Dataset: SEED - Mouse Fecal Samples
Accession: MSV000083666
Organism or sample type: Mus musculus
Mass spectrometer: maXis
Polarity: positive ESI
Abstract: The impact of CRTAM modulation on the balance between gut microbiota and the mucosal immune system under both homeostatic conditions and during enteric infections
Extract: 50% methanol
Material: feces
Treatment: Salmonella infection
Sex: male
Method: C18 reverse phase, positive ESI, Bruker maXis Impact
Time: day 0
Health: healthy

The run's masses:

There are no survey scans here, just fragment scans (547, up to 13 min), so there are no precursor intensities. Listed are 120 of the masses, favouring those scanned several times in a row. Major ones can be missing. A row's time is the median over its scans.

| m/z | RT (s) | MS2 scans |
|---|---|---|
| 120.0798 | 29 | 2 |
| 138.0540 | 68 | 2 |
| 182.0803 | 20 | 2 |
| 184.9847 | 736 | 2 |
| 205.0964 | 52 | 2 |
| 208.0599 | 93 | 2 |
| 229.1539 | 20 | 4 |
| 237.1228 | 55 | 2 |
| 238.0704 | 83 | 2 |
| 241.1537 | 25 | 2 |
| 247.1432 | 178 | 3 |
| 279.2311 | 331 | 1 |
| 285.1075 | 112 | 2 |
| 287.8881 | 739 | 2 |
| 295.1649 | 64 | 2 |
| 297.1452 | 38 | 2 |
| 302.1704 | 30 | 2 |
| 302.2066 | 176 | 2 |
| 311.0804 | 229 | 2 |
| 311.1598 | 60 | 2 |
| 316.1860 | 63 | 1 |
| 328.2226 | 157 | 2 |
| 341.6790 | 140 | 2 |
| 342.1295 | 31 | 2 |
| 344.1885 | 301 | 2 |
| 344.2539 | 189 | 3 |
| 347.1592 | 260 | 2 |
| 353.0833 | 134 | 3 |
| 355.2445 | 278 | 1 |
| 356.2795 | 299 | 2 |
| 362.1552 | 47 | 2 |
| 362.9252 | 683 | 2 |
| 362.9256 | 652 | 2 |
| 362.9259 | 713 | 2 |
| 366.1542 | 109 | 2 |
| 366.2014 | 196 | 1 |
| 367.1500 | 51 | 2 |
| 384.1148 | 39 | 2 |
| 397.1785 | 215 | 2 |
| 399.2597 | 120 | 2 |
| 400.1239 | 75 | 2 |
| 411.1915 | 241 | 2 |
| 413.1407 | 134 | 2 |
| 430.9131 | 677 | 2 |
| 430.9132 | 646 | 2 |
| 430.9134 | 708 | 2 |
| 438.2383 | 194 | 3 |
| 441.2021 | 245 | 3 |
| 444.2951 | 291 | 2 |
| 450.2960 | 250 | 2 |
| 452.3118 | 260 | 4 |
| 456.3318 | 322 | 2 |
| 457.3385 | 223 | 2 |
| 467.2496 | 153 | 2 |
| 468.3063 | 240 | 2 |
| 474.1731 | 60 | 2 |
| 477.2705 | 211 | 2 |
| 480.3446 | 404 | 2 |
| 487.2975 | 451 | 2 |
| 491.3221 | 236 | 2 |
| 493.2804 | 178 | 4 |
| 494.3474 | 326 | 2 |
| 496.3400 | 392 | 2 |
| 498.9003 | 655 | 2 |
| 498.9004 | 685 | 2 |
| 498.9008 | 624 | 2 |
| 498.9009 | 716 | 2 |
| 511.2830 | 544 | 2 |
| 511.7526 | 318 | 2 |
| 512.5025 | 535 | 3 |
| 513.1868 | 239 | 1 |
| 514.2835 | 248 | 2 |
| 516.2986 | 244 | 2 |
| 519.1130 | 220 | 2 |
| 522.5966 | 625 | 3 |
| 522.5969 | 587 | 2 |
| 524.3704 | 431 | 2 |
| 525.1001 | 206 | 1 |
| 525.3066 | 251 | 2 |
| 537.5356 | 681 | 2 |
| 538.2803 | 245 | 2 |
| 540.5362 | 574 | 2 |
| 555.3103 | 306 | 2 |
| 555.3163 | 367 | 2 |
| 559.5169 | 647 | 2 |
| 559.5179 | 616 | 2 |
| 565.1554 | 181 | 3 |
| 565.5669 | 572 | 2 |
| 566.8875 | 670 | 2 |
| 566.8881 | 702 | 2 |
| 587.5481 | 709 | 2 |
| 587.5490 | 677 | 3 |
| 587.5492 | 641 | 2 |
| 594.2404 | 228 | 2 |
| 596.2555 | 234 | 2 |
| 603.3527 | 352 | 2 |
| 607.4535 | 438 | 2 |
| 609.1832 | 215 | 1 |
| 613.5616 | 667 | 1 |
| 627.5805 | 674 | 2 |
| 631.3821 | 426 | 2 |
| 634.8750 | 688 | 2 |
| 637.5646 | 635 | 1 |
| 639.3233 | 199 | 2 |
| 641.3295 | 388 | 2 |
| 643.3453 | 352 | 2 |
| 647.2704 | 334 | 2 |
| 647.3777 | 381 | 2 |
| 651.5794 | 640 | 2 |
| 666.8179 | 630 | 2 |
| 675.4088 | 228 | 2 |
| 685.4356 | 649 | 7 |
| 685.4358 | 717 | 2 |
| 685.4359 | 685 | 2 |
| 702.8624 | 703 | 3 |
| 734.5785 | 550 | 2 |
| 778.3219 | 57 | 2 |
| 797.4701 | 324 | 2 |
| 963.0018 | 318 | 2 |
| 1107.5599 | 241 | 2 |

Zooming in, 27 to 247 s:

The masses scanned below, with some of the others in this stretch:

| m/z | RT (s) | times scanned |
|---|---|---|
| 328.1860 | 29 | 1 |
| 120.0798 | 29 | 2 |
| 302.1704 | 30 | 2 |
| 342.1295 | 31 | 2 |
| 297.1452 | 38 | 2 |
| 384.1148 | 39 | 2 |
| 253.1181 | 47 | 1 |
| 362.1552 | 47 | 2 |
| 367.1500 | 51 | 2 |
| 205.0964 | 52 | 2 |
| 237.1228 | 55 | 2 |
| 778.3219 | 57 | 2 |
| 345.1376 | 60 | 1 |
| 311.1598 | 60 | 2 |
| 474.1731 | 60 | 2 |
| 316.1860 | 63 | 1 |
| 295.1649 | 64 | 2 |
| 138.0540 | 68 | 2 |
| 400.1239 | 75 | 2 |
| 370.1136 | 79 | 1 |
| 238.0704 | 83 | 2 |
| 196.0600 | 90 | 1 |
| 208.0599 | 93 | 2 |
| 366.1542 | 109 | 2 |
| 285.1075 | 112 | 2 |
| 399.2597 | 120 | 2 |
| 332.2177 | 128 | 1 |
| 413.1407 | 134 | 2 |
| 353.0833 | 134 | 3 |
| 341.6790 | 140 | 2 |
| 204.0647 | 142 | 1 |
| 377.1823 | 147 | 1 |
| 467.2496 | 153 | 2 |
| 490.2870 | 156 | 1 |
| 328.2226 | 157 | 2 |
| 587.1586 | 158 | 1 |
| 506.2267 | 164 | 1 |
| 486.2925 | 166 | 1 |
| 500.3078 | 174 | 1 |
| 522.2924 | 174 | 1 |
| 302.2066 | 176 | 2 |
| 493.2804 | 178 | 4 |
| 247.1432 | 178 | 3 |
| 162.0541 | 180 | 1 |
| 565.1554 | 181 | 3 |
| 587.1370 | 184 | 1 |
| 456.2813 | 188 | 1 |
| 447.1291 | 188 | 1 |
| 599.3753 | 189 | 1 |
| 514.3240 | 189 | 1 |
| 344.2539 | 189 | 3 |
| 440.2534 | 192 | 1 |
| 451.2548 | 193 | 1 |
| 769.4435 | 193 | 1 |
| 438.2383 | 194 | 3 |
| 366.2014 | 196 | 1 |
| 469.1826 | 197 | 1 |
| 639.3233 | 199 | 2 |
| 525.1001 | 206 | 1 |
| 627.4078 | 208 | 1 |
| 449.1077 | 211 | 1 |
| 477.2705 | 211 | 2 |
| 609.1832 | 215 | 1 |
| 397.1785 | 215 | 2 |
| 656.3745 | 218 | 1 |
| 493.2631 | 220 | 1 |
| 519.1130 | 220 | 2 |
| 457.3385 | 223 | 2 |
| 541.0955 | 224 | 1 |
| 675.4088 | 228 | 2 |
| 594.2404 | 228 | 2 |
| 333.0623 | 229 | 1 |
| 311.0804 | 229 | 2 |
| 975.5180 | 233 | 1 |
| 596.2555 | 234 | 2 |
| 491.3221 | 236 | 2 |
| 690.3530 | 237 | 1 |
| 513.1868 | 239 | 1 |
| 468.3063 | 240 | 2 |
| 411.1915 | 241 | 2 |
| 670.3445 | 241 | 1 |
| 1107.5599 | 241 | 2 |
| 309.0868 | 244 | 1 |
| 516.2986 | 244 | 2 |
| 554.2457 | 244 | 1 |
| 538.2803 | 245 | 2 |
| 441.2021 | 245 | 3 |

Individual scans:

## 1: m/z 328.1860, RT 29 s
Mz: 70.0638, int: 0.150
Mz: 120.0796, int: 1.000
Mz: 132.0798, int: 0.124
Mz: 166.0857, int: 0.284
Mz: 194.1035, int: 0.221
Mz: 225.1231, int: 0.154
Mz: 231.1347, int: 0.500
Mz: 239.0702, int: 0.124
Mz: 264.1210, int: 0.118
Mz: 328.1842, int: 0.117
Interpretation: Tentative composition C15H26N3O5+. This spectrum alone may not be enough to confirm it.
Annotated peaks: 70.0638 = C4H8N+; 120.0796 = C8H10N+; 132.0798 = C9H10N+; 166.0857 = C9H12NO2+; 194.1035 = C10H14N2O2+•; 225.1231 = C11H17N2O3+; 231.1347 = C13H17N3O+•; 264.1210 = C14H18NO4+; 328.1842 = C15H26N3O5+ (precursor)

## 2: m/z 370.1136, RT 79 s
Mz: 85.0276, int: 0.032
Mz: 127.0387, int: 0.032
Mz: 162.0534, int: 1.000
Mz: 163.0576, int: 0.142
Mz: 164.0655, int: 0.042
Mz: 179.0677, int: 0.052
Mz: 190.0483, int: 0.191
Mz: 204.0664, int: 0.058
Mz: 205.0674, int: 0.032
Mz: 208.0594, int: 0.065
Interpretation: Tentative composition C16H20NO9+.
Annotated peaks: 162.0534 = C9H8NO2+; 190.0483 = C10H8NO3+; 208.0594 = C10H10NO4+

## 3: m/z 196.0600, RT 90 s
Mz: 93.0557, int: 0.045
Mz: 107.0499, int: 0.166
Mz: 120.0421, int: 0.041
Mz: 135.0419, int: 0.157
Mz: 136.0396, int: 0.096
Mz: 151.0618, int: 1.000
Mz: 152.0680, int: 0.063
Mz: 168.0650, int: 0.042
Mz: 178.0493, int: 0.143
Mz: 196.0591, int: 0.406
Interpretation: Losses from the precursor: H2O to 178.0493. Ranked ion formulas (unconfirmed): C9H10NO4+, score 0.91. If right, neutral C9H9NO4, [M+H]+. Under C9H10NO4+: assigned ions: 178.0493 C9H8NO3+, 168.0650 C8H10NO3+. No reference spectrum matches.

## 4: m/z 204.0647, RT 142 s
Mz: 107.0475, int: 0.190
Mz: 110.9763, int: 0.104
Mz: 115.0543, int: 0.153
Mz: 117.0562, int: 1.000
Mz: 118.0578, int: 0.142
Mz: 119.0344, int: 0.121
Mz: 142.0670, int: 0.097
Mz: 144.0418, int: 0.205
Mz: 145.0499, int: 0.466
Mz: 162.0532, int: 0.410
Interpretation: Tentative composition C11H10NO3+.
Annotated peaks: 115.0543 = C9H7+; 117.0562 = C8H7N+•; 162.0532 = C9H8NO2+

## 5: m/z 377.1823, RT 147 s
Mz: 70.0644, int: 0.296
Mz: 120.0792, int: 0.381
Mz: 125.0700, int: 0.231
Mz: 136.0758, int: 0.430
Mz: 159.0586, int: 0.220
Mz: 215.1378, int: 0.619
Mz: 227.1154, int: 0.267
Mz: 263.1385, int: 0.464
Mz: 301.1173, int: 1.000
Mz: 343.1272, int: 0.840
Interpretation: [M+H]+ of C18H24N4O5; a weak lead is Asn-Pro-Phe, NC(=O)CC(N)C(=O)N1CCCC1C(=O)NC(Cc1ccccc1)C(=O)O or something close to it.
Annotated peaks: 70.0644 = C4H8N+; 120.0792 = C8H10N+; 125.0700 = C6H9N2O+; 136.0758 = C8H10NO+; 215.1378 = C10H19N2O3+; 227.1154 = C14H15N2O+; 263.1385 = C14H19N2O3+; 301.1173 = C16H17N2O4+

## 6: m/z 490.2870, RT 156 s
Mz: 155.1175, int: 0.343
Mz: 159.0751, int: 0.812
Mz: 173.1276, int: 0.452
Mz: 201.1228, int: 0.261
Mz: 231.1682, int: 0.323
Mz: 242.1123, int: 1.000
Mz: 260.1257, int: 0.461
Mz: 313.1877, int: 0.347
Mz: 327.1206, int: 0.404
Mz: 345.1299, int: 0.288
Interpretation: Fragments with one fitting formula: 159.0751 C6H11N2O3+, 155.1175 C8H15N2O+. Formula: undetermined. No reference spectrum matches.

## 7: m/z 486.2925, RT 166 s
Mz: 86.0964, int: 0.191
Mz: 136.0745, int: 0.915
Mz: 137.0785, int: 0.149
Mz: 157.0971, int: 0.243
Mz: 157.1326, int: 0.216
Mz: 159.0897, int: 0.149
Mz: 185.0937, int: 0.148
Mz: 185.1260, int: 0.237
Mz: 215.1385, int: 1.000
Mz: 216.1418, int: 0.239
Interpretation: Likely formula C22H39N5O7 ([M+H]+, ion C22H40N5O7+). This scan alone may not settle the call.
Annotated peaks: 86.0964 = C5H12N+; 136.0745 = C8H10NO+; 157.0971 = C7H13N2O2+; 157.1326 = C8H17N2O+; 185.0937 = C11H11N3+•; 215.1385 = C10H19N2O3+

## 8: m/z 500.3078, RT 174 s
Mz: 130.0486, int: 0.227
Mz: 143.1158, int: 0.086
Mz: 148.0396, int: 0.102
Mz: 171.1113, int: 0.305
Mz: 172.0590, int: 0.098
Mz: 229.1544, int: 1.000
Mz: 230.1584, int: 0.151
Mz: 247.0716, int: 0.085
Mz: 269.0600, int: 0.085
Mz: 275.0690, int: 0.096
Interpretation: Fragments with one fitting formula: 130.0486 C5H8NO3+. Formula: undetermined. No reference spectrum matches.

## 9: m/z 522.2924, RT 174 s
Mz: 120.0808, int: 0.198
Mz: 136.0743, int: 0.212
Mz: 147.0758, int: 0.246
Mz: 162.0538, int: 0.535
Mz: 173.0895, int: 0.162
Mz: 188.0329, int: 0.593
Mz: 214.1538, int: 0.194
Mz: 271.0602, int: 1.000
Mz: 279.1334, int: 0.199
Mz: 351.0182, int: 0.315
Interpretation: Fragments with one fitting formula: 120.0808 C8H10N+. Formula: undetermined. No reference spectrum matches.

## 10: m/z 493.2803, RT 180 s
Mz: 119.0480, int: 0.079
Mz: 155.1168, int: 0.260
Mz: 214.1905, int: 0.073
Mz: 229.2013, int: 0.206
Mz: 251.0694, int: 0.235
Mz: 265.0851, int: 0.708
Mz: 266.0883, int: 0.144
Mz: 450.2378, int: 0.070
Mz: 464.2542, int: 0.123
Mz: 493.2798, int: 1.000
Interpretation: [M+H]+ of C28H36N4O4; a weak lead is O=C1C2c3cc(ccc3OC2c2ccc(O)cc2)C2CC(O)=NCCCN1CCCCNCCCN2 or something close to it.
Structure candidates for C28H36N4O4 [M+H]+, most likely first: O=C1C2c3cc(ccc3OC2c2ccc(O)cc2)C2CC(O)=NCCCN1CCCCNCCCN2 (0.35); O=C1CC2NCCCNCCCCN(CCCN1)C(=O)C=Cc1ccc(O)c(c1)Oc1ccc2cc1 (0.12); O=C1CC2NCCCNCCCCN(CCCN1)C(=O)C1c3c(cccc32)OC1c1ccc(O)cc1 (0.11); O=C1CC2NCCCCNCCCN(CCCN1)C(=O)C1c3cc2ccc3OC1c1ccc(O)cc1 (0.06); other (0.36)
Annotated peaks: 119.0480 = C8H7O+; 155.1168 = C8H15N2O+; 214.1905 = C11H24N3O+; 229.2013 = C11H25N4O+; 251.0694 = C16H11O3+; 265.0851 = C17H13O3+; 450.2378 = C26H32N3O4+; 464.2542 = C27H34N3O4+; 493.2798 = C28H37N4O4+ (precursor)

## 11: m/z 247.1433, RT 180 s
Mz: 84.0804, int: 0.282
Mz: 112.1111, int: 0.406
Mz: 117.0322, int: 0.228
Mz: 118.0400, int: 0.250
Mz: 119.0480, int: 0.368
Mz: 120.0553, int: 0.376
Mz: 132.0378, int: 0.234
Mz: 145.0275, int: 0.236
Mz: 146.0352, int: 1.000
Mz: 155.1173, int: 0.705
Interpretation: Ranked ion formulas (unconfirmed): C14H19N2O2+, score 0.75. Under C14H19N2O2+: fragment formulas: 155.1173 C8H15N2O+, 145.0275 C9H5O2+, 119.0480 C8H7O+, 117.0322 C8H5O+, 112.1111 C7H14N+, 84.0804 C5H10N+. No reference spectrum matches.

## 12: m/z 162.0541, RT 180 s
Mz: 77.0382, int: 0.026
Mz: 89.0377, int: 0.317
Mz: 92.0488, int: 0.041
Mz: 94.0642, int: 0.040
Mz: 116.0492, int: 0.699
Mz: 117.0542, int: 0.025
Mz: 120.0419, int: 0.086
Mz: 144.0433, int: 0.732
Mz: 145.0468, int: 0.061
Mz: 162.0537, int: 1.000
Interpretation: Likely formula C9H7NO2 ([M+H]+, ion C9H8NO2+).
Annotated peaks: 89.0377 = C7H5+; 92.0488 = C6H6N+; 116.0492 = C8H6N+; 144.0433 = C9H6NO+; 162.0537 = C9H8NO2+ (precursor)

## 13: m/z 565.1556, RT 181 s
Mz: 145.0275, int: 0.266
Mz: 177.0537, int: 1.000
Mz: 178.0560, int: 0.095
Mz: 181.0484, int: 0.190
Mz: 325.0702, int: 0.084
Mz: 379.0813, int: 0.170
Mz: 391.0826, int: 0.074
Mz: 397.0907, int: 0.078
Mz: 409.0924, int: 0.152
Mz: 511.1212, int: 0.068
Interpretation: Likely formula C26H28O14 ([M+H]+, ion C26H29O14+).
Annotated peaks: 145.0275 = C9H5O2+; 177.0537 = C10H9O3+; 181.0484 = C9H9O4+; 325.0702 = C18H13O6+; 391.0826 = C15H19O12+; 397.0907 = C21H17O8+; 511.1212 = C26H23O11+

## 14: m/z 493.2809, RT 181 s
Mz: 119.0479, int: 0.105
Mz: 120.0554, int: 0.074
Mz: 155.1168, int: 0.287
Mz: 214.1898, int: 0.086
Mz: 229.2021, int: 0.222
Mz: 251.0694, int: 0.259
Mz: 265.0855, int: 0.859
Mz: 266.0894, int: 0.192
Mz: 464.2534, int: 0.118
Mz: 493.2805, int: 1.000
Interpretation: [M+H]+ of C28H36N4O4; a weak lead is O=C1C2c3cc(ccc3OC2c2ccc(O)cc2)C2CC(O)=NCCCN1CCCCNCCCN2 or something close to it.
Structure candidates for C28H36N4O4 [M+H]+, most likely first: O=C1C2c3cc(ccc3OC2c2ccc(O)cc2)C2CC(O)=NCCCN1CCCCNCCCN2 (0.35); O=C1CC2NCCCNCCCCN(CCCN1)C(=O)C=Cc1ccc(O)c(c1)Oc1ccc2cc1 (0.12); O=C1CC2NCCCNCCCCN(CCCN1)C(=O)C1c3c(cccc32)OC1c1ccc(O)cc1 (0.11); O=C1CC2NCCCCNCCCN(CCCN1)C(=O)C1c3cc2ccc3OC1c1ccc(O)cc1 (0.06); other (0.36)
Annotated peaks: 119.0479 = C8H7O+; 120.0554 = C6H6N3+; 155.1168 = C8H15N2O+; 214.1898 = C11H24N3O+; 251.0694 = C16H11O3+; 265.0855 = C17H13O3+; 464.2534 = C27H34N3O4+; 493.2805 = C28H37N4O4+ (precursor)

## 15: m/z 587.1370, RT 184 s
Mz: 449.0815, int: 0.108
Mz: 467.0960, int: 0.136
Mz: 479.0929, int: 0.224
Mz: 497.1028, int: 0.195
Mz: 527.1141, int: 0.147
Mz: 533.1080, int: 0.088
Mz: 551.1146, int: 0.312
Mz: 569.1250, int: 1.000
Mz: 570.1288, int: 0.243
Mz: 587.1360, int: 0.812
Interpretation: Comes out with scan 13, and the two masses fit one molecule, C26H28O14, as [M+H]+ there and [M+Na]+ here. Tentatively Schaftoside, O=c1cc(-c2ccc(O)cc2)oc2c(C3OCC(O)C(O)C3O)c(O)c(C3OC(CO)C(O)C(O)C3O)c(O)c12 (C26H28O14, [M+Na]+). Class: Flavonoids.
Structure candidates for C26H28O14 [M+Na]+, most likely first: Schaftoside, O=c1cc(-c2ccc(O)cc2)oc2c(C3OCC(O)C(O)C3O)c(O)c(C3OC(CO)C(O)C(O)C3O)c(O)c12 (0.59); Isoschaftoside, O=c1cc(-c2ccc(O)cc2)oc2c(C3OC(CO)C(O)C(O)C3O)c(O)c(C3OCC(O)C(O)C3O)c(O)c12 (0.11); COc1ccc(-c2cc(=O)c3c(O)c(C4OCC(O)C(O)C4O)c(O)c(C4OCC(O)C(O)C4O)c3o2)cc1O (0.03); other (0.27)
Annotated peaks: 467.0960 = C24H19O10+; 527.1141 = C24H24NaO12+; 569.1250 = C26H26NaO13+; 587.1360 = C26H28NaO14+ (precursor)

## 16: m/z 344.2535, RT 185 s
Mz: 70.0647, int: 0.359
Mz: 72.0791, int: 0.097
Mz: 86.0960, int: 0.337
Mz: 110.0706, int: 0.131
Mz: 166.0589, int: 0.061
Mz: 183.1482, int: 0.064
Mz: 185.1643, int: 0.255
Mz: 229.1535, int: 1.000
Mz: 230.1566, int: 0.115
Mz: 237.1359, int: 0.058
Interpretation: Tentative composition C17H34N3O4+. This scan alone may not settle the call.
Structure candidates for C17H33N3O4 [M+H]+, most likely first: Leu-Val-Ile, CCC(C)C(NC(=O)C(NC(=O)C(N)CC(C)C)C(C)C)C(=O)O (0.06); Val-Ile-Leu, CCC(C)C(NC(=O)C(N)C(C)C)C(=O)NC(CC(C)C)C(=O)O (0.03); Val-Ile-Ile, CCC(C)C(NC(=O)C(NC(=O)C(N)C(C)C)C(C)CC)C(=O)O (0.03); Ile-Val-Ile, CCC(C)C(N)C(=O)NC(C(=O)NC(C(=O)O)C(C)CC)C(C)C (0.03); other (0.85)
Annotated peaks: 70.0647 = C4H8N+; 86.0960 = C5H12N+; 110.0706 = C5H8N3+; 183.1482 = C10H19N2O+; 185.1643 = C10H21N2O+; 229.1535 = C11H21N2O3+

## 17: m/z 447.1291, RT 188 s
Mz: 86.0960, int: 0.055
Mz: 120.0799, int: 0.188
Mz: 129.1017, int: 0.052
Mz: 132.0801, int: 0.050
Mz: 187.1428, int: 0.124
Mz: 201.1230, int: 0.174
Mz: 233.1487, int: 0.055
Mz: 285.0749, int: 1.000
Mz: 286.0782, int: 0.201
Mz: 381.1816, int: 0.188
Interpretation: Losses from the precursor: C6H10O5 to 285.0749. Fragments with one fitting formula: 132.0801 C9H10N+, 129.1017 C6H13N2O+, 120.0799 C8H10N+, 86.0960 C5H12N+. Formula: undetermined. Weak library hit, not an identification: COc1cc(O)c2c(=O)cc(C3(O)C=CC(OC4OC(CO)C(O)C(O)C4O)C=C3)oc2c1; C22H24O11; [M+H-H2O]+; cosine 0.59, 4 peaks.

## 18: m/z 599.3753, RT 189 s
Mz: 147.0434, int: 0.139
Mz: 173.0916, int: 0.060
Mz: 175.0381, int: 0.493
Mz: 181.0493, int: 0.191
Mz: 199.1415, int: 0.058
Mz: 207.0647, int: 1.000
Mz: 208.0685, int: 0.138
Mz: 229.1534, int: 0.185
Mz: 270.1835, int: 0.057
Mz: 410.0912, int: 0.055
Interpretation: Likely formula C28H50N6O8 ([M+H]+, ion C28H51N6O8+). This scan alone may not settle the call.
Annotated peaks: 147.0434 = C9H7O2+; 173.0916 = C7H13N2O3+; 175.0381 = C10H7O3+; 229.1534 = C11H21N2O3+; 270.1835 = C18H24NO+

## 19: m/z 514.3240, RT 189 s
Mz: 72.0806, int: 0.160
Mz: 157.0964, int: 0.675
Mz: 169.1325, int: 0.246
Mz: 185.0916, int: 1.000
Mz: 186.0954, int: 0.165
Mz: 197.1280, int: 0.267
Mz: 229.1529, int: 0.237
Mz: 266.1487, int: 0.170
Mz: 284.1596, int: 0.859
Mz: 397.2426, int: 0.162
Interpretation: Tentative composition C24H44N5O7+.
Structure candidates for C24H43N5O7 [M+H]+, most likely first: CCC(C)C(NC(=O)C(NC(=O)C1CCCN1C(=O)C(N)CO)C(C)C)C(=O)NC(C(=O)O)C(C)C (in silico) (0.12); other (0.88)
Annotated peaks: 72.0806 = C4H10N+; 157.0964 = C7H13N2O2+; 169.1325 = C9H17N2O+; 185.0916 = C8H13N2O3+; 197.1280 = C10H17N2O2+; 229.1529 = C11H21N2O3+; 266.1487 = C13H20N3O3+; 284.1596 = C13H22N3O4+; 397.2426 = C19H33N4O5+

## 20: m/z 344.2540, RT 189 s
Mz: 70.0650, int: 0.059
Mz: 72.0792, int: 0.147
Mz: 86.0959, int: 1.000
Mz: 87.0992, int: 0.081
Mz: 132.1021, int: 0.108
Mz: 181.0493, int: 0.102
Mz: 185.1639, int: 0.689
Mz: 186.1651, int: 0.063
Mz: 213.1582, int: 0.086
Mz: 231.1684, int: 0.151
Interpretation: Likely formula C17H33N3O4 ([M+H]+, ion C17H34N3O4+).
Structure candidates for C17H33N3O4 [M+H]+, most likely first: Val-Ile-Ile, CCC(C)C(NC(=O)C(NC(=O)C(N)C(C)C)C(C)CC)C(=O)O (0.06); Val-Ile-Leu, CCC(C)C(NC(=O)C(N)C(C)C)C(=O)NC(CC(C)C)C(=O)O (0.04); Val-Leu-Ile, CCC(C)C(NC(=O)C(CC(C)C)NC(=O)C(N)C(C)C)C(=O)O (0.03); other (0.87)
Annotated peaks: 70.0650 = C4H8N+; 86.0959 = C5H12N+; 132.1021 = C6H14NO2+; 181.0493 = C9H9O4+; 185.1639 = C10H21N2O+; 213.1582 = C11H21N2O2+; 231.1684 = C11H23N2O3+

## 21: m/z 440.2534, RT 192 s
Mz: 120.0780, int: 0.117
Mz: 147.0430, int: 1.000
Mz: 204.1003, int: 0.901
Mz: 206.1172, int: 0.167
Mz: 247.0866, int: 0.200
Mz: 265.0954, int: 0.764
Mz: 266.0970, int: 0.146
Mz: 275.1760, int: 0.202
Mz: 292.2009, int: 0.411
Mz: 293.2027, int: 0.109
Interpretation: Likely formula C25H33N3O4 ([M+H]+, ion C25H34N3O4+).
Structure candidates for C25H33N3O4 [M+H]+, most likely first: O=C(C=Cc1ccc(O)cc1)NCCCNCCCCNC(=O)CCc1ccc(O)cc1 (in silico) (0.12); O=C(C=Cc1ccc(O)cc1)NCCCCNCCCNC(=O)CCc1ccc(O)cc1 (in silico) (0.04); other (0.84)
Annotated peaks: 147.0430 = C9H7O2+; 204.1003 = C12H14NO2+; 206.1172 = C12H16NO2+; 265.0954 = C16H13N2O2+; 292.2009 = C16H26N3O2+

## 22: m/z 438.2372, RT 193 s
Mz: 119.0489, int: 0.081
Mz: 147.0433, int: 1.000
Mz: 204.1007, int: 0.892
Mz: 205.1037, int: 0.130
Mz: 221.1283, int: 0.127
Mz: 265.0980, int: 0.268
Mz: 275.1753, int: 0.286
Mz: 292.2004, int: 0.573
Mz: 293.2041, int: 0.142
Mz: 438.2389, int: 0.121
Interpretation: Tentative: Dicoumaroyl Spermidine (C25H31N3O4, [M+H]+), O=C(C=Cc1ccc(O)cc1)NCCCCNCCCNC(=O)C=Cc1ccc(O)cc1, or a close isomer.
Annotated peaks: 119.0489 = C8H7O+; 147.0433 = C9H7O2+; 204.1007 = C12H14NO2+; 221.1283 = C12H17N2O2+; 275.1753 = C16H23N2O2+; 292.2004 = C16H26N3O2+; 438.2389 = C25H32N3O4+ (precursor)

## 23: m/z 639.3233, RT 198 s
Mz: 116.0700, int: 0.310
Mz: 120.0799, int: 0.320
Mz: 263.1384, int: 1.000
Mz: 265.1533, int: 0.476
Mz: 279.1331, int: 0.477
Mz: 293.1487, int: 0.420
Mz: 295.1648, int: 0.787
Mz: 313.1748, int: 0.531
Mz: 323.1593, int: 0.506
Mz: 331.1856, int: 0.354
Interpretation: Tentative composition C30H47N4O11+.
Structure candidates for C30H46N4O11 [M+H]+, most likely first: CC(C)CC(NC(=O)C(NCC(=O)C(O)C(O)C(O)CO)C(C)O)C(=O)NC(Cc1ccccc1)C(=O)N1CCCC1C(=O)O (in silico) (0.14); other (0.86)
Annotated peaks: 116.0700 = C5H10NO2+; 120.0799 = C8H10N+; 263.1384 = C14H19N2O3+; 265.1533 = C14H21N2O3+; 279.1331 = C14H19N2O4+; 293.1487 = C15H21N2O4+; 295.1648 = C15H23N2O4+; 313.1748 = C15H25N2O5+; 323.1593 = C16H23N2O5+; 331.1856 = C15H27N2O6+

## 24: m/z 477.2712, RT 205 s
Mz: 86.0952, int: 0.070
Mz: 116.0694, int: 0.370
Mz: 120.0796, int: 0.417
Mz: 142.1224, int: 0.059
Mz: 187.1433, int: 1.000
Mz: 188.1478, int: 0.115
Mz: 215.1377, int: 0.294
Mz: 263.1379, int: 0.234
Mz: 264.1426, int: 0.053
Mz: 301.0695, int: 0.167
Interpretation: Likely formula C24H36N4O6 ([M+H]+, ion C24H37N4O6+).
Structure candidates for C24H36N4O6 [M+H]+, most likely first: CCC(C)C(NC(=O)C(N)C(C)O)C(=O)NC(Cc1ccccc1)C(=O)N1CCCC1C(=O)O (in silico) (0.13); CC(C)CC(NC(=O)C(N)C(C)O)C(=O)NC(Cc1ccccc1)C(=O)N1CCCC1C(=O)O (in silico) (0.08); other (0.79)
Annotated peaks: 86.0952 = C5H12N+; 116.0694 = C5H10NO2+; 120.0796 = C8H10N+; 142.1224 = C8H16NO+; 187.1433 = C9H19N2O2+; 215.1377 = C10H19N2O3+; 263.1379 = C14H19N2O3+

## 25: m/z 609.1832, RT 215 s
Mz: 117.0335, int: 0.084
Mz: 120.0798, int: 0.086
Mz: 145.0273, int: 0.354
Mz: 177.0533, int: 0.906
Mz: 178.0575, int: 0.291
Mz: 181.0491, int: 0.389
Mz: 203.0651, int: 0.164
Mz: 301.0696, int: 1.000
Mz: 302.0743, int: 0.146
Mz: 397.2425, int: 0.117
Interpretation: Fragments with one fitting formula: 120.0798 C8H10N+. Formula: undetermined. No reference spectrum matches.

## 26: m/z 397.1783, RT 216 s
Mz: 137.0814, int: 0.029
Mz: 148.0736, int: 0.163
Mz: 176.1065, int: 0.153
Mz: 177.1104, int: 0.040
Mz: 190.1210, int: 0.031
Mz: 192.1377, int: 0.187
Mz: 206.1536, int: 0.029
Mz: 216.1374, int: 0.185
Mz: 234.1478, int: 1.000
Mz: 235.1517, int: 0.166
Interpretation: Tentative composition C19H29N2O5S+.
Annotated peaks: 176.1065 = C11H14NO+; 192.1377 = C12H18NO+; 216.1374 = C14H18NO+; 234.1478 = C14H20NO2+

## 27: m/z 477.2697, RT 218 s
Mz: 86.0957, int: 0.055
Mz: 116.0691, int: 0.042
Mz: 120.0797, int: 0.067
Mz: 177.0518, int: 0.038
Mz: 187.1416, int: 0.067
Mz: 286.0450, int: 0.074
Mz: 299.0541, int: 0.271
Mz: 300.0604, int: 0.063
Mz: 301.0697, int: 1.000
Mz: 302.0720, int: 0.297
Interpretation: Tentative composition C24H37N4O6+. This scan alone may not settle the call. Much of the strong signal is not assigned to this ion.

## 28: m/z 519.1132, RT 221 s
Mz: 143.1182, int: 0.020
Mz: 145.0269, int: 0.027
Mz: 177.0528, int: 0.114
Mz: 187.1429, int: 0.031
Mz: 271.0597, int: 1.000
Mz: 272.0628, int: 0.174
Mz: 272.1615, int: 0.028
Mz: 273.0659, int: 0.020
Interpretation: [M+H]+ of C24H22O13; probably Malonylgenistin, O=C(O)CC(=O)OCC1OC(Oc2cc(O)c3c(=O)c(-c4ccc(O)cc4)coc3c2)C(O)C(O)C1O or a near isomer.
Structure candidates, most likely first: Malonylgenistin, O=C(O)CC(=O)OCC1OC(Oc2cc(O)c3c(=O)c(-c4ccc(O)cc4)coc3c2)C(O)C(O)C1O as [M+H]+ (0.06); Pelargonidin 3-O-(6-O-malonyl-glucoside), O=C(O)CC(=O)OCC1OC(Oc2cc3c(O)cc(O)cc3[o+]c2-c2ccc(O)cc2)C(O)C(O)C1O as [M]+ (0.04); other (0.90)
Annotated peaks: 177.0528 = C10H9O3+; 271.0597 = C15H11O5+

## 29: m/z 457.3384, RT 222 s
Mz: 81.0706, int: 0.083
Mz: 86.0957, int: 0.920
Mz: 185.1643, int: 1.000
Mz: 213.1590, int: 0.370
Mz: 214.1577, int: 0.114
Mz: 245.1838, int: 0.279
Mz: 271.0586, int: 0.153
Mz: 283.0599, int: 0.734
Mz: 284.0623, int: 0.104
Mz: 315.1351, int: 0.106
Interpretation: Likely formula C23H44N4O5 ([M+H]+, ion C23H45N4O5+). This scan alone may not settle the call.
Annotated peaks: 86.0957 = C5H12N+; 185.1643 = C10H21N2O+; 213.1590 = C11H21N2O2+; 214.1577 = C15H20N+; 245.1838 = C12H25N2O3+

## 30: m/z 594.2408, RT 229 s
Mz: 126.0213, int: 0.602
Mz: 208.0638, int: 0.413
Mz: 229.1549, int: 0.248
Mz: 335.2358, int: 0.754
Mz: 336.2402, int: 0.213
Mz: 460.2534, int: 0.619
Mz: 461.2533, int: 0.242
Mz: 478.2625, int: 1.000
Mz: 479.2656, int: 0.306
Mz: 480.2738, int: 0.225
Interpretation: Likely formula C26H43NO10S2 ([M+H]+, ion C26H44NO10S2+). Class: Steroids and steroid derivatives.
Structure candidates for C26H43NO10S2 [M+H]+, most likely first: CC(CCC(=O)NCCS(=O)(=O)O)C1CCC2C3C(=O)CC4CC(OS(=O)(=O)O)CCC4(C)C3CC(O)C12C (in silico) (0.04); CC(CCC(=O)NCCS(=O)(=O)O)C1CCC2C3C(OS(=O)(=O)O)CC4CC(=O)CCC4(C)C3CC(O)C12C (in silico) (0.03); CC(CCC(=O)NCCS(=O)(=O)O)C1CCC2C3C(O)CC4CC(=O)CCC4(C)C3CC(OS(=O)(=O)O)C12C (in silico) (0.03); other (0.90)
Annotated peaks: 126.0213 = C2H8NO3S+; 208.0638 = C7H14NO4S+; 335.2358 = C24H31O+; 461.2533 = C23H41O7S+

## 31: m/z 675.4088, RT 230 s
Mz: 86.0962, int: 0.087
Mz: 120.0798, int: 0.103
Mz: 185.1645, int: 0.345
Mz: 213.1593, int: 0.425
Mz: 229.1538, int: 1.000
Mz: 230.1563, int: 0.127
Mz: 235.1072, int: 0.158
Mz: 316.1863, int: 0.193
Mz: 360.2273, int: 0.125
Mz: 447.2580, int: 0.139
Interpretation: Tentative composition C34H55N6O8+. This scan alone may not settle the call.
Annotated peaks: 86.0962 = C5H12N+; 120.0798 = C8H10N+; 185.1645 = C10H21N2O+; 213.1593 = C11H21N2O2+; 229.1538 = C11H21N2O3+; 235.1072 = C12H15N2O3+; 360.2273 = C20H30N3O3+; 447.2580 = C23H35N4O5+

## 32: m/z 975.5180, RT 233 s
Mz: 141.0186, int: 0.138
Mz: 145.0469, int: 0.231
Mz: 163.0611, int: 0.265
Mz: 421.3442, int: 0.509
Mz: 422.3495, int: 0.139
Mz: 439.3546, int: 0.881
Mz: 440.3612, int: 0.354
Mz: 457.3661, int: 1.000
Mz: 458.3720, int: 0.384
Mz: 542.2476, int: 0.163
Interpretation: Likely formula C48H78O20 ([M+H]+, ion C48H79O20+).
Annotated peaks: 421.3442 = C30H45O+; 439.3546 = C30H47O2+; 440.3612 = C30H48O2+•; 457.3661 = C30H49O3+

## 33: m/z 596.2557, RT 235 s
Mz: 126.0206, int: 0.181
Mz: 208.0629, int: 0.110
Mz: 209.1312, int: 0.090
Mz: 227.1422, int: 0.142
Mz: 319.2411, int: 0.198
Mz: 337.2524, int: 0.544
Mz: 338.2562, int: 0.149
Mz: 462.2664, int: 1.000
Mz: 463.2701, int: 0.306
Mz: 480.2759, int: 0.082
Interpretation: [M+H]+ of C26H45NO10S2; a weak lead is 3-Sulfocholyltaurine, CC(CCC(=O)NCCS(=O)(=O)O)C1CCC2C3C(O)CC4CC(OS(=O)(=O)O)CCC4(C)C3CC(O)C12C or something close to it.
Structure candidates for C26H45NO10S2 [M+H]+, most likely first: 3-Sulfocholyltaurine, CC(CCC(=O)NCCS(=O)(=O)O)C1CCC2C3C(O)CC4CC(OS(=O)(=O)O)CCC4(C)C3CC(O)C12C (0.40); CC(CCC(=O)NCCS(=O)(=O)O)C1CCC2C3C(OS(=O)(=O)O)CC4CC(O)CCC4(C)C3CC(O)C12C (0.13); CC(CCC(=O)NCCS(=O)(=O)O)C1CCC2C3C(OS(=O)(=O)O)C(O)C4CC(O)CCC4(C)C3CCC12C (0.06); other (0.41)
Annotated peaks: 126.0206 = C2H8NO3S+; 208.0629 = C7H14NO4S+; 209.1312 = C16H17+; 227.1422 = C16H19O+; 319.2411 = C24H31+

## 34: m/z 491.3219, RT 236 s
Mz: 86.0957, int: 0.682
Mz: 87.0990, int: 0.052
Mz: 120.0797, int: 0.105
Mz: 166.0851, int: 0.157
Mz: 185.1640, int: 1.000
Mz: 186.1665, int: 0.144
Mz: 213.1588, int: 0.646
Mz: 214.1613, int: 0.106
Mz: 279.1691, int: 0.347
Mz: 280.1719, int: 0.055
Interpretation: [M+H]+ of C26H42N4O5; a weak lead is CC(C)CC(N)C(=O)NC(CC(C)C)C(=O)NC(C(=O)NC(Cc1ccccc1)C(=O)O)C(C)C or something close to it.
Annotated peaks: 86.0957 = C5H12N+; 120.0797 = C8H10N+; 166.0851 = C9H12NO2+; 185.1640 = C10H21N2O+; 213.1588 = C11H21N2O2+; 279.1691 = C15H23N2O3+

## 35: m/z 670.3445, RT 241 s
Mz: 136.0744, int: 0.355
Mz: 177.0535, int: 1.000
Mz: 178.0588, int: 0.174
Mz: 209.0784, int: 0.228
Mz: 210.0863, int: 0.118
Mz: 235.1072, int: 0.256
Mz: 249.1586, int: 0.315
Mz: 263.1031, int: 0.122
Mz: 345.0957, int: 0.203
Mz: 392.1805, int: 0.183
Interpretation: Likely formula C34H47N5O9 ([M+H]+, ion C34H48N5O9+). This scan alone may not settle the call.
Annotated peaks: 136.0744 = C8H10NO+; 177.0535 = C10H9O3+; 210.0863 = C9H12N3O3+; 235.1072 = C12H15N2O3+; 249.1586 = C14H21N2O2+; 263.1031 = C16H13N3O+•; 392.1805 = C19H26N3O6+

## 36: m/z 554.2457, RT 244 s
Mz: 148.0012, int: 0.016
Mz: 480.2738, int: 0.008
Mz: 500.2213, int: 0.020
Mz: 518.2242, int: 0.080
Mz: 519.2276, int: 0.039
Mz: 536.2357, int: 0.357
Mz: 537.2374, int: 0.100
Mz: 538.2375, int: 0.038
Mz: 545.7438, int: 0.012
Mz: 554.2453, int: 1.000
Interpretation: Losses from the precursor: 2 H2O to 518.2242. Ranked ion formulas (unconfirmed): C27H35F3N3O6+, score 0.11. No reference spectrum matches.

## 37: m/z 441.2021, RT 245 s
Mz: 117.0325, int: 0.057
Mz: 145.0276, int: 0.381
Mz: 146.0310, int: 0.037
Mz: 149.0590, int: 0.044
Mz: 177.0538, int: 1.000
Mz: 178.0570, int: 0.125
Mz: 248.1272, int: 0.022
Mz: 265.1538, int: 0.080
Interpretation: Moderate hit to Diferuloyl putrescine, O=C(C=Cc1ccc(O)c(OC)c1)NCCCCNC(=O)C=Cc1ccc(O)c(OC)c1; C24H28N2O6 as [M+H]+. The formula is firmer than the structure.
Annotated peaks: 117.0325 = C8H5O+; 145.0276 = C9H5O2+; 149.0590 = C9H9O2+; 177.0538 = C10H9O3+; 248.1272 = C14H18NO3+; 265.1538 = C14H21N2O3+

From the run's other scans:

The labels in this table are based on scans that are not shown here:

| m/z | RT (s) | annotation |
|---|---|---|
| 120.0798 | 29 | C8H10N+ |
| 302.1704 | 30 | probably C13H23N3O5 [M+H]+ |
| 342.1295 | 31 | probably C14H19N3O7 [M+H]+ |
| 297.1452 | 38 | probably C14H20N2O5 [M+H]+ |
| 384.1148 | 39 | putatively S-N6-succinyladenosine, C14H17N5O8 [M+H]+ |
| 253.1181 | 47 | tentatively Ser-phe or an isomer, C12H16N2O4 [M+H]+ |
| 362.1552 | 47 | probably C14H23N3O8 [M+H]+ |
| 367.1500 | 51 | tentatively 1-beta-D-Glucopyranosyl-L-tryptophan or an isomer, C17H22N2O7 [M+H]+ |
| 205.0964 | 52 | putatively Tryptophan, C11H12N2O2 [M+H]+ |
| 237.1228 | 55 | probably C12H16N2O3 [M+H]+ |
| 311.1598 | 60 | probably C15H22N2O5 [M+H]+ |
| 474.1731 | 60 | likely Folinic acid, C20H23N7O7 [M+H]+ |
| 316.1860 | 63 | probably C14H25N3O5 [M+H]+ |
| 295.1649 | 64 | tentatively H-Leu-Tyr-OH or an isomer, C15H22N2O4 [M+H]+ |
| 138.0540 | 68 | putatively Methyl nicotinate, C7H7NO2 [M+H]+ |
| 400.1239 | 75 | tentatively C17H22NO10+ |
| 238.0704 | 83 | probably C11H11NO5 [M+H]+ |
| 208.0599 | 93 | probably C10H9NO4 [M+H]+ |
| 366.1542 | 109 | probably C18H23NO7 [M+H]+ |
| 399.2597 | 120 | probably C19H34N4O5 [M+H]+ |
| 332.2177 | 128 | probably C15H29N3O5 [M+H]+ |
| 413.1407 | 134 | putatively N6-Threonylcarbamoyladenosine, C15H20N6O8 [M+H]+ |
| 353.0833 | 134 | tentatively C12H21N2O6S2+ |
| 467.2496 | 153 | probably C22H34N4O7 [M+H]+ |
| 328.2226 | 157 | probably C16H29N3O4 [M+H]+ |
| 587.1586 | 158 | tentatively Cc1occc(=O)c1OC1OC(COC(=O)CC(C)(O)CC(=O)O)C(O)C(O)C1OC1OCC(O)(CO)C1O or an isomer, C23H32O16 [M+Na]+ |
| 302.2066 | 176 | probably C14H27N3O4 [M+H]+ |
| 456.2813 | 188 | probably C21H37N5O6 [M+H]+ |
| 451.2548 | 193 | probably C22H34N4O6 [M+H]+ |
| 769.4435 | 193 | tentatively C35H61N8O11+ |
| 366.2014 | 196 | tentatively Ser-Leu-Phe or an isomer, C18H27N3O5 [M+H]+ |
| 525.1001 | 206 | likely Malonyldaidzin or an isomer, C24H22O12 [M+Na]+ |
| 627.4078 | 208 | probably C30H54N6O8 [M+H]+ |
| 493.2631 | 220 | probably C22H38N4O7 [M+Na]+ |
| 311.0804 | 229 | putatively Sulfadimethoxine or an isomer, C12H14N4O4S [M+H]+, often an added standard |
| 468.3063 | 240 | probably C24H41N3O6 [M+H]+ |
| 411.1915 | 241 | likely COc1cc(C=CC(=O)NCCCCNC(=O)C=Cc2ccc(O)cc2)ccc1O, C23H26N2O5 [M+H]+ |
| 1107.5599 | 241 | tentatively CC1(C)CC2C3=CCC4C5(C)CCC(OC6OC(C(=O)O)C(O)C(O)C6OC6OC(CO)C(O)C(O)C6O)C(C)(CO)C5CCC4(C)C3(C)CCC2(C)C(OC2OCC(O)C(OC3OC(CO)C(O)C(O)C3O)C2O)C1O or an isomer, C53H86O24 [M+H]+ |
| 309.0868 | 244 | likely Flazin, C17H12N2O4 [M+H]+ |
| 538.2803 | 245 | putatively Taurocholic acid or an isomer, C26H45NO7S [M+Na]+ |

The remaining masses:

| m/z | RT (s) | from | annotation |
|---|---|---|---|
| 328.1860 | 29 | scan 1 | tentatively C15H26N3O5+ |
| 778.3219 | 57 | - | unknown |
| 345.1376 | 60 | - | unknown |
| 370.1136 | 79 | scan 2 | tentatively C16H20NO9+ |
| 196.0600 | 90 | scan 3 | unknown |
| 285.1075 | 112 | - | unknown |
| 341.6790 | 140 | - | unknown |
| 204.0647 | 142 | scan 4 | tentatively C11H10NO3+ |
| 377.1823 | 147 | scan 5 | tentatively Asn-Pro-Phe or an isomer, C18H24N4O5 [M+H]+ |
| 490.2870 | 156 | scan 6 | unknown |
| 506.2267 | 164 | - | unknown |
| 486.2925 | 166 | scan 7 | probably C22H39N5O7 [M+H]+ |
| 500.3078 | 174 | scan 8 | unknown |
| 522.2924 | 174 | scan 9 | unknown |
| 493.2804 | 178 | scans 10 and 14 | tentatively O=C1C2c3cc(ccc3OC2c2ccc(O)cc2)C2CC(O)=NCCCN1CCCCNCCCN2 or an isomer, C28H36N4O4 [M+H]+ |
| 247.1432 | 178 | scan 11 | unknown |
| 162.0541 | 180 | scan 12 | probably C9H7NO2 [M+H]+ |
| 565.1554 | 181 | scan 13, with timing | probably [M+H]+ of the molecule that gives 587.1370 (tentatively Schaftoside) |
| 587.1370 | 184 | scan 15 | tentatively Schaftoside, C26H28O14 [M+Na]+ |
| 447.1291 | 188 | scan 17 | unknown |
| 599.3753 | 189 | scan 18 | probably C28H50N6O8 [M+H]+ |
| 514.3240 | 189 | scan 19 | tentatively C24H44N5O7+ |
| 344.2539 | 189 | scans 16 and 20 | probably C17H33N3O4 [M+H]+ |
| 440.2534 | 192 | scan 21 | probably C25H33N3O4 [M+H]+ |
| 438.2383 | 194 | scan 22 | tentatively Dicoumaroyl Spermidine or an isomer, C25H31N3O4 [M+H]+ |
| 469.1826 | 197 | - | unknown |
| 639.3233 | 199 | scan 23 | tentatively C30H47N4O11+ |
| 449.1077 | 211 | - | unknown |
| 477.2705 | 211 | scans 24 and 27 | probably C24H36N4O6 [M+H]+ |
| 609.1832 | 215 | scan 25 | unknown |
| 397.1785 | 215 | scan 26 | tentatively C19H29N2O5S+ |
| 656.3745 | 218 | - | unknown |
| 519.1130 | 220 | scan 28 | likely Malonylgenistin or an isomer, C24H22O13 [M+H]+ |
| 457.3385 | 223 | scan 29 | probably C23H44N4O5 [M+H]+ |
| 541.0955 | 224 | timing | probably [M+Na]+ of the molecule that gives 519.1130 (likely Malonylgenistin or an isomer) |
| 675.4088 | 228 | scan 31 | tentatively C34H55N6O8+ |
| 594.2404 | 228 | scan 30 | probably C26H43NO10S2 [M+H]+ |
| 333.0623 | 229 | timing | probably [M+Na]+ of the molecule that gives 311.0804 (putatively Sulfadimethoxine or an isomer), often an added standard |
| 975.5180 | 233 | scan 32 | probably C48H78O20 [M+H]+ |
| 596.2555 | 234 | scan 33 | tentatively 3-Sulfocholyltaurine or an isomer, C26H45NO10S2 [M+H]+ |
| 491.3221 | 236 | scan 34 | tentatively CC(C)CC(N)C(=O)NC(CC(C)C)C(=O)NC(C(=O)NC(Cc1ccccc1)C(=O)O)C(C)C or an isomer, C26H42N4O5 [M+H]+ |
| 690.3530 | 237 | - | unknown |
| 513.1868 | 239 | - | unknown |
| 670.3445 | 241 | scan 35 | probably C34H47N5O9 [M+H]+ |
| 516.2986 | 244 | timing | probably [M+H]+ of the molecule that gives 538.2803 (putatively Taurocholic acid or an isomer) |
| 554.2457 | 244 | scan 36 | unknown |
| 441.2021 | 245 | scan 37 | tentatively Diferuloyl putrescine or an isomer, C24H28N2O6 [M+H]+ |

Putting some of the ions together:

- At 184 s, 2 masses probably come from one molecule, tentatively Schaftoside (C26H28O14): 587.1370 [M+Na]+ and 565.1554 [M+H]+.
- At 220 s, 2 masses probably come from one molecule, likely Malonylgenistin or an isomer (C24H22O13): 519.1130 [M+H]+ and 541.0955 [M+Na]+.
- At 229 s, 2 masses probably come from one molecule, putatively Sulfadimethoxine or an isomer (C12H14N4O4S), often an added standard: 311.0804 [M+H]+ and 333.0623 [M+Na]+.
- At 245 s, 2 masses probably come from one molecule, putatively Taurocholic acid or an isomer (C26H45NO7S): 538.2803 [M+Na]+ and 516.2986 [M+H]+.